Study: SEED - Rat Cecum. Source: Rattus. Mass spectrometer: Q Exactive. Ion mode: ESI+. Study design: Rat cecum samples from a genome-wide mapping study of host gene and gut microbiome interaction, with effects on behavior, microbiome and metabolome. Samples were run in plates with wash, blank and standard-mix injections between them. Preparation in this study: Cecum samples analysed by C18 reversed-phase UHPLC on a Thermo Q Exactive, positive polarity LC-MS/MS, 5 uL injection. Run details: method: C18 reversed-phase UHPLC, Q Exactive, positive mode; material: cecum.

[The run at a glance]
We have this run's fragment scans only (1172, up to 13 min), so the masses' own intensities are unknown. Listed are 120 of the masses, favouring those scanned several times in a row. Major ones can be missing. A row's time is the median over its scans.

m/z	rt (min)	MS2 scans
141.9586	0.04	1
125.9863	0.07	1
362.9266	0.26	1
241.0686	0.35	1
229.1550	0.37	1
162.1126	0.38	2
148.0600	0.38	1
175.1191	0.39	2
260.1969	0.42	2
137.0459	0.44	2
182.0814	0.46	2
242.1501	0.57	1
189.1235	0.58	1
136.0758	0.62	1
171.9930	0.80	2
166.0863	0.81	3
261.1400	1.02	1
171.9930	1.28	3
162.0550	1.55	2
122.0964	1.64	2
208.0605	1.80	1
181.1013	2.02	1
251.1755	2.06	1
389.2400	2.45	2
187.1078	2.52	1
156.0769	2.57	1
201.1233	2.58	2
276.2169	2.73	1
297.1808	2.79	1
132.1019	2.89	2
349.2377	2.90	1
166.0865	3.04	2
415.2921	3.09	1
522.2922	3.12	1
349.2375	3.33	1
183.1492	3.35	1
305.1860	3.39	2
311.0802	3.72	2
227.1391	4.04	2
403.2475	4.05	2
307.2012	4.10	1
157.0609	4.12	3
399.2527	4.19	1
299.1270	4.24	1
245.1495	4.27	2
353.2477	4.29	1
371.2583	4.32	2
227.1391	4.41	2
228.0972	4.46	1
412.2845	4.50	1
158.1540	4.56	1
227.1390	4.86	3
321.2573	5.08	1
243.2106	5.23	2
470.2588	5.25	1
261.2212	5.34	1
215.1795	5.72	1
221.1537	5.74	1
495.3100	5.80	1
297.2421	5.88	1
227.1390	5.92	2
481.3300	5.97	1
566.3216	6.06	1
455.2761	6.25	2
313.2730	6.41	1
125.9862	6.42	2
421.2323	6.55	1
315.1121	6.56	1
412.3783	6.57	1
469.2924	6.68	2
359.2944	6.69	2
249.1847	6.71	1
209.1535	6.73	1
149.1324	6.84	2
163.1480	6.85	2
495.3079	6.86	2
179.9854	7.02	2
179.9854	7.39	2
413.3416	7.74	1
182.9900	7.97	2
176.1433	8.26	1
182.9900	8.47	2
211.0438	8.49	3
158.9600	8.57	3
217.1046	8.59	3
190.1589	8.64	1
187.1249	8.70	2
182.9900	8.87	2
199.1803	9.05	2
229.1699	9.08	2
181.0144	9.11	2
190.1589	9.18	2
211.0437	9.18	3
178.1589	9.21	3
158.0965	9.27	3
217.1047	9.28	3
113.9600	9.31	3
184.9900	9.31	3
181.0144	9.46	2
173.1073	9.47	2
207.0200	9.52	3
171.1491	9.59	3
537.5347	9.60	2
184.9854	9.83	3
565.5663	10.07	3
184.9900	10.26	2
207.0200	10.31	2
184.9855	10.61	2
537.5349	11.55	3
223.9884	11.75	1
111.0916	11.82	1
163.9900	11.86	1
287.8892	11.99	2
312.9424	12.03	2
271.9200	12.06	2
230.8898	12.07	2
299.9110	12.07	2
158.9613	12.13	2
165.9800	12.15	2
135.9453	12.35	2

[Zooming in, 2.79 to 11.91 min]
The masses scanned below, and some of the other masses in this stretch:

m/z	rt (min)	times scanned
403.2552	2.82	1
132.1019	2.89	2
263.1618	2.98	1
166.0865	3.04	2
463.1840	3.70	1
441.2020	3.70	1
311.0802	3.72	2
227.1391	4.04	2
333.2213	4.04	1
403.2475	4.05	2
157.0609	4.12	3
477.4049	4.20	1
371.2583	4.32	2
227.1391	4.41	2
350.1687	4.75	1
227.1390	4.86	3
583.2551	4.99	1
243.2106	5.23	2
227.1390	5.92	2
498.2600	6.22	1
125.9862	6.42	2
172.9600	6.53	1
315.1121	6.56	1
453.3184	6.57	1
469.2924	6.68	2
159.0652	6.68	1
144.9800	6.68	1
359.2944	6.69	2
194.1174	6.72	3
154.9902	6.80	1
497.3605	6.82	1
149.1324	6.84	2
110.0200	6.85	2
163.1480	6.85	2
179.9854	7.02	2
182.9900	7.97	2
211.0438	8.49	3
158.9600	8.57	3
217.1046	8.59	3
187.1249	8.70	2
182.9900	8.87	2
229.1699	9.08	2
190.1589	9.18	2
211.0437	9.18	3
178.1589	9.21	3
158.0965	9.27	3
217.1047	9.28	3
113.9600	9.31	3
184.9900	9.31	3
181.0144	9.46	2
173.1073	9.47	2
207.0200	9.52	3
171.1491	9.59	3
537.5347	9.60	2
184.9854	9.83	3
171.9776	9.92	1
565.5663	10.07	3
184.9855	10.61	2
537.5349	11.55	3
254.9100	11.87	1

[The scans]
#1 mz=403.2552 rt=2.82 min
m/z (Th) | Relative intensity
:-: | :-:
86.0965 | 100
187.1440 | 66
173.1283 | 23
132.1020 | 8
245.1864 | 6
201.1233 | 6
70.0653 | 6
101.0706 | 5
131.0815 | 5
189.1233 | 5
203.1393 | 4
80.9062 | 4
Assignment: Ion formula probably C18H35N4O6+.
Annotated peaks: 70.0653 C4H8N+; 86.0965 C5H12N+; 101.0706 C4H9N2O+; 131.0815 C5H11N2O2+; 132.1020 C6H14NO2+; 173.1283 C8H17N2O2+; 187.1440 C9H19N2O2+; 189.1233 C8H17N2O3+; 201.1233 C9H17N2O3+; 203.1393 C9H19N2O3+; 245.1864 C12H25N2O3+

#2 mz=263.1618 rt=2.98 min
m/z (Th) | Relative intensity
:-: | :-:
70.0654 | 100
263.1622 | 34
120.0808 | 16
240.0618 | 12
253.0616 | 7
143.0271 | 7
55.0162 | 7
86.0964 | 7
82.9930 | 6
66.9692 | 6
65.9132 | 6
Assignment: By mass alone: 86.0964 C5H12N+, 70.0654 C4H8N+. Possible markers: 70.0654 (proline immonium). Formula: undetermined. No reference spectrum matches.

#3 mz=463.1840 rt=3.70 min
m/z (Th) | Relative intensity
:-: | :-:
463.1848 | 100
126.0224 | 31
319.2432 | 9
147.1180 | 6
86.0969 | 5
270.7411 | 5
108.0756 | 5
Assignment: The ion is C24H28N2NaO6+. Another ion of the same compound would help confirm this.

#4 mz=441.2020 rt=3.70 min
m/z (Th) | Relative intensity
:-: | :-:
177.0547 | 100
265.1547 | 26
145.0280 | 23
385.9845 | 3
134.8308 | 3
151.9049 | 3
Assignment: C24H28N2O6, seen as [M+H]+; assigned to Diferuloyl putrescine, COc1cc(C=CC(=O)NCCCCNC(=O)C=Cc2ccc(O)c(OC)c2)ccc1O. Class: Cinnamic acids and derivatives.
Possible structures for C24H28N2O6 [M+H]+ (probability): 0.94 Diferuloyl putrescine, COc1cc(C=CC(=O)NCCCCNC(=O)C=Cc2ccc(O)c(OC)c2)ccc1O; 0.06 none of these
Annotated peaks: 145.0280 C9H5O2+; 177.0547 C10H9O3+ feruloyl acylium; 265.1547 C14H21N2O3+ from *NCCCCNC(=O)C=Cc1ccc(O)c(OC)c1

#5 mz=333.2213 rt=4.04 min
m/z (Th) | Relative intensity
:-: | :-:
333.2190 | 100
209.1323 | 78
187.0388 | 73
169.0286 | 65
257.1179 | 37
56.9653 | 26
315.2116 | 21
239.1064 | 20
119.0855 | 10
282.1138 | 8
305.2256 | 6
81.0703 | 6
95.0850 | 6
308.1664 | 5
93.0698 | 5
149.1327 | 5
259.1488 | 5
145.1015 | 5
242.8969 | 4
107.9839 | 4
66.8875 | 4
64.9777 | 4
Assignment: Neutral losses: H2O to 315.2116. By mass alone: 149.1327 C11H17+, 145.1015 C11H13+, 119.0855 C9H11+, 95.0850 C7H11+, 93.0698 C7H9+, 81.0703 C6H9+. Formula: undetermined. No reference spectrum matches.

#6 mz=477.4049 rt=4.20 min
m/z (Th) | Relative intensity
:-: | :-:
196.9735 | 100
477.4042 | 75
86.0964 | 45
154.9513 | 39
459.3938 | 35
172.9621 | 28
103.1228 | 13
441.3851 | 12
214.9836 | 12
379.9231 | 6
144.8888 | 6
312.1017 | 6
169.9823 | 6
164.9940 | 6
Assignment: C29H53N2O3+; most likely C29H52N2O3 as [M+H]+. No structure assigned.

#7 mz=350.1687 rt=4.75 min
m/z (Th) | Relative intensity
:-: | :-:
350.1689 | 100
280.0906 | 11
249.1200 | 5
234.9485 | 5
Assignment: Ion formula probably C15H25N3NaO5+.
Annotated peaks: 249.1200 C11H18N2NaO3+; 280.0906 C10H15N3NaO5+; 350.1689 C15H25N3NaO5+ (precursor)

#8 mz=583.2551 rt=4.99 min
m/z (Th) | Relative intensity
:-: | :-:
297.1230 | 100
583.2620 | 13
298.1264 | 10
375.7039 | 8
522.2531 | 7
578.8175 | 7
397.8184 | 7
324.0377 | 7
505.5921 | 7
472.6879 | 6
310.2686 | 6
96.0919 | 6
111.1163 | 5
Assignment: C33H35N4O6+; most likely C33H34N4O6 as [M+H]+. No structure assigned.
Annotated peaks: 111.1163 C8H15+; 297.1230 C17H17N2O3+; 583.2620 C33H35N4O6+ (precursor)

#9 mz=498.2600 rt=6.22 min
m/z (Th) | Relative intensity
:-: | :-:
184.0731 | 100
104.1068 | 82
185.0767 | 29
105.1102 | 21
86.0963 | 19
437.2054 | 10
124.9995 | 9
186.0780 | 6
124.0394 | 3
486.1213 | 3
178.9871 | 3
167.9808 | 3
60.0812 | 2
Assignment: By mass alone: 104.1068 C5H14NO+, 86.0963 C5H12N+. Possible markers: 104.1068 (choline). Formula: undetermined. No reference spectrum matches.

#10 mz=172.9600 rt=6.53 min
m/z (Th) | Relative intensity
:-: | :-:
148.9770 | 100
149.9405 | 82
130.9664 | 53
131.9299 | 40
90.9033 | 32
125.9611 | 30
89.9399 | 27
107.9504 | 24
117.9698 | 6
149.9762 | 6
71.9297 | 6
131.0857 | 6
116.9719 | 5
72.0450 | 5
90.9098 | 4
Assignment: Likely inorganic or metal-containing ion.

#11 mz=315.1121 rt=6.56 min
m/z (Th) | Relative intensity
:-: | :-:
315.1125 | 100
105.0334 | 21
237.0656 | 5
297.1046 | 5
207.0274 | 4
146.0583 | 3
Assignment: C20H15N2O2+; most likely C20H14N2O2 as [M+H]+. No structure assigned.
Possible structures for C20H14N2O2 [M+H]+ (probability): 0.23 1-amino-4-anilinoanthracene-9,10-dione, Nc1ccc(Nc2ccccc2)c2c1C(=O)c1ccccc1C2=O; 0.07 N-[3-(4-cyanophenoxy)phenyl]benzamide, N#Cc1ccc(Oc2cccc(NC(=O)c3ccccc3)c2)cc1; 0.03 N-[4-(4-cyanophenoxy)phenyl]benzamide, N#Cc1ccc(Oc2ccc(NC(=O)c3ccccc3)cc2)cc1; 0.67 none of these
Annotated peaks: 105.0334 C7H5O+; 237.0656 C14H9N2O2+; 315.1125 C20H15N2O2+ (precursor)

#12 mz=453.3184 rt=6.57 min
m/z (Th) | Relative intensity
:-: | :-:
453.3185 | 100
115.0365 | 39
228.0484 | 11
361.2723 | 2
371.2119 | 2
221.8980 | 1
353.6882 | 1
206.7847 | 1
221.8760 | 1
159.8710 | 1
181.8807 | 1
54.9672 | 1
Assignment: Ion formula probably C24H46NaO6+.
Possible structures for C24H46O6 [M+Na]+ (probability): 0.48 Sorbitan stearate, CCCCCCCCCCCCCCCCCC(=O)OCC(O)C1OCC(O)C1O; 0.52 none of these
Annotated peaks: 115.0365 C3H8NaO3+; 453.3185 C24H46NaO6+ (precursor)

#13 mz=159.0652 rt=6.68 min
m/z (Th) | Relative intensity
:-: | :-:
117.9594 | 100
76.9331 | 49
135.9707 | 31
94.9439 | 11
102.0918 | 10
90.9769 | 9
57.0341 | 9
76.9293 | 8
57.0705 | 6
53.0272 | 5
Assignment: Likely inorganic or metal-containing ion.

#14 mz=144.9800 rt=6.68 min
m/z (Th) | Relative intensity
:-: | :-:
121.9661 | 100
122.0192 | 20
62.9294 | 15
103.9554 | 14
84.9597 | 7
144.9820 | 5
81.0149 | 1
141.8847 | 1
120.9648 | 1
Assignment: Likely inorganic or metal-containing ion.

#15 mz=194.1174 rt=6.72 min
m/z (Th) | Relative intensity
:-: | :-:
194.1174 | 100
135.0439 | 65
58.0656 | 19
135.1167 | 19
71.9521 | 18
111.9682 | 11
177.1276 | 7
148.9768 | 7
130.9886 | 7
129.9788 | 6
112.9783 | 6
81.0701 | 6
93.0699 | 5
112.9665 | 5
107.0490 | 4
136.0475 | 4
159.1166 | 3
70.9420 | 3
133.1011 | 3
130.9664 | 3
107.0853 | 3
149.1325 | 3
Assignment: C11H16NO2+; most likely C11H16NO2 as [M]+. No structure assigned.
Possible structures for C11H16NO2 [M]+ (probability): 0.48 (4-carboxyphenyl)methyl-trimethylazanium, C[N+](C)(C)Cc1ccc(C(=O)O)cc1; 0.03 (3-carboxyphenyl)methyl-trimethylazanium, C[N+](C)(C)Cc1cccc(C(=O)O)c1; 0.49 none of these
Annotated peaks: 58.0656 C3H8N+; 81.0701 C6H9+; 93.0699 C7H9+; 107.0490 C7H7O+; 107.0853 C8H11+; 133.1011 C10H13+; 135.0439 C8H7O2+; 135.1167 C10H15+; 194.1174 C11H16NO2+ (precursor)

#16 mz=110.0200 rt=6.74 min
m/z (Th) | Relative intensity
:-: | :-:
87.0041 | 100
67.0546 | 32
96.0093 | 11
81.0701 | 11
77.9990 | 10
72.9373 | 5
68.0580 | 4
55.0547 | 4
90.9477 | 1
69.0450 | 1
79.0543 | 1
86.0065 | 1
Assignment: Likely inorganic or metal-containing ion. A better scan would help confirm this.

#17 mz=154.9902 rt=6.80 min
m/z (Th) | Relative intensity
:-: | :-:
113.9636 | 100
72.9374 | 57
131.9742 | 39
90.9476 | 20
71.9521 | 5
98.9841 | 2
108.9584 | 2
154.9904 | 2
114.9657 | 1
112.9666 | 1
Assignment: Likely inorganic or metal-containing ion.

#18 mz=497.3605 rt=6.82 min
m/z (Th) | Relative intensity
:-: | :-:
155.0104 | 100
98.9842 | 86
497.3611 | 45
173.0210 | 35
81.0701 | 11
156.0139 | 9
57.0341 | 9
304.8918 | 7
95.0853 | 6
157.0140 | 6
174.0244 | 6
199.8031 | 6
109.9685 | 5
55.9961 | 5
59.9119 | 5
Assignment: Ion formula probably C25H54O7P+.
Possible structures for C25H53O7P [M+H]+ (probability): 0.11 CCCCCCCCCCCCCCCCCCCCC(O)COCC(O)COP(=O)(O)O (in silico); 0.03 CCCCCCCCCCCCCCCCCCCCC(O)COP(=O)(O)OCC(O)CO (in silico); 0.86 none of these
Annotated peaks: 57.0341 C3H5O+; 81.0701 C6H9+; 95.0853 C7H11+; 98.9842 H4O4P+; 155.0104 C3H8O5P+; 173.0210 C3H10O6P+; 497.3611 C25H54O7P+ (precursor)

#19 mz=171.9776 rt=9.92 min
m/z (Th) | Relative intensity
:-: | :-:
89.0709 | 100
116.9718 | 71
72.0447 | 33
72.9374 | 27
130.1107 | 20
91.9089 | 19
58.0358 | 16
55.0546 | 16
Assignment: Formula: undetermined. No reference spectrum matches.

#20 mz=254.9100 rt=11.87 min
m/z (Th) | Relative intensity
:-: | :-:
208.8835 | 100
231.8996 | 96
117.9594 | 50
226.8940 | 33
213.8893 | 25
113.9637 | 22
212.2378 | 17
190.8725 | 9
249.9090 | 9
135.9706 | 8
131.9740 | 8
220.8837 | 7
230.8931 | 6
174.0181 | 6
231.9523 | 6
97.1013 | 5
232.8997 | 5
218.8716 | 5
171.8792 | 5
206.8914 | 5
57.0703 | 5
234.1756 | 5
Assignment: Likely inorganic or metal-containing ion.

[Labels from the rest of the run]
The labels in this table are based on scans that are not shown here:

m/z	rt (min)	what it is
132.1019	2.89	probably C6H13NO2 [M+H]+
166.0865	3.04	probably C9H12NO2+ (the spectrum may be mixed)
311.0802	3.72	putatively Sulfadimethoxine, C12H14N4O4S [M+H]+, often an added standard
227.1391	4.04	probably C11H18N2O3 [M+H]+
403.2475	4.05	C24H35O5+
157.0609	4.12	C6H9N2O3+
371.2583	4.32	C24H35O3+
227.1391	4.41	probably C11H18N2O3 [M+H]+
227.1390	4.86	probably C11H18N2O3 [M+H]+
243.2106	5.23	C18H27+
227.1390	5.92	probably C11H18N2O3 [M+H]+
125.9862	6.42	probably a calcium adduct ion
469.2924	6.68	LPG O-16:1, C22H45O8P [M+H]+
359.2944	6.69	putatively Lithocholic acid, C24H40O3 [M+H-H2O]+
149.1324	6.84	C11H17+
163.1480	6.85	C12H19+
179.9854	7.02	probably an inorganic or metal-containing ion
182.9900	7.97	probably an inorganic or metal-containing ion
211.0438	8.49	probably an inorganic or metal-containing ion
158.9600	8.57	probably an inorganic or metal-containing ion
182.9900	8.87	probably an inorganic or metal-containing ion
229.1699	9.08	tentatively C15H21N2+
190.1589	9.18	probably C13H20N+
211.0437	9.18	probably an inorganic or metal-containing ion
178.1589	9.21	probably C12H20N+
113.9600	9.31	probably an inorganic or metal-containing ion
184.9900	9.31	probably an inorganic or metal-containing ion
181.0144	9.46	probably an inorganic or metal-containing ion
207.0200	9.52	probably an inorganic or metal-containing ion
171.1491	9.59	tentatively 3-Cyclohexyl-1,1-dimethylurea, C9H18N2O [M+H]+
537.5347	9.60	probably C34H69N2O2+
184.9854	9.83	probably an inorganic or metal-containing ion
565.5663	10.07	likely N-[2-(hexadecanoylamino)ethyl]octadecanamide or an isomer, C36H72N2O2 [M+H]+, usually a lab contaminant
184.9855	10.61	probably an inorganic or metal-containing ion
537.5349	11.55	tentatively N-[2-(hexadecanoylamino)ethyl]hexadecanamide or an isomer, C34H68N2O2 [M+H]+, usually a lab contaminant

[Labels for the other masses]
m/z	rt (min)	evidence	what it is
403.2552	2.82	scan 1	tentatively C18H35N4O6+
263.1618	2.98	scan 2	not assigned
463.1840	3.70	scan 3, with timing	probably [M+Na]+ of the molecule that gives 441.2020 (Diferuloyl putrescine)
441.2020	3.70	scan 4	Diferuloyl putrescine, C24H28N2O6 [M+H]+
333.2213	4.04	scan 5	not assigned
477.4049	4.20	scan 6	probably C29H52N2O3 [M+H]+
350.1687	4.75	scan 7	tentatively C15H25N3NaO5+
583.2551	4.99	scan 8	probably C33H34N4O6 [M+H]+
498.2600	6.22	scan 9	not assigned
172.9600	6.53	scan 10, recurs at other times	probably an inorganic or metal-containing ion (perhaps background, or a peak's tail)
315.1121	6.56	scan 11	probably C20H14N2O2 [M+H]+
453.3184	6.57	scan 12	tentatively C24H46NaO6+
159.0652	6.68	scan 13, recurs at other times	probably an inorganic or metal-containing ion (perhaps background, or a peak's tail)
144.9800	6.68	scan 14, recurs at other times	probably an inorganic or metal-containing ion (perhaps background, or a peak's tail)
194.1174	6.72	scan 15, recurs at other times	probably C11H16NO2 [M]+ (perhaps background, or a peak's tail)
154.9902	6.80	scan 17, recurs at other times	probably an inorganic or metal-containing ion (perhaps background, or a peak's tail)
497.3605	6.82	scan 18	tentatively C25H54O7P+
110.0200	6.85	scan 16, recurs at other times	probably an inorganic or metal-containing ion (perhaps background, or a peak's tail)
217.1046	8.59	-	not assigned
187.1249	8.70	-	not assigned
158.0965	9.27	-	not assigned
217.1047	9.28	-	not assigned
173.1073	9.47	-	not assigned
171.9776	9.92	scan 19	not assigned
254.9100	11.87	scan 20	probably an inorganic or metal-containing ion

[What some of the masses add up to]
- At 3.70 min, 2 masses probably come from one molecule, Diferuloyl putrescine (C24H28N2O6): 441.2020 [M+H]+ and 463.1840 [M+Na]+.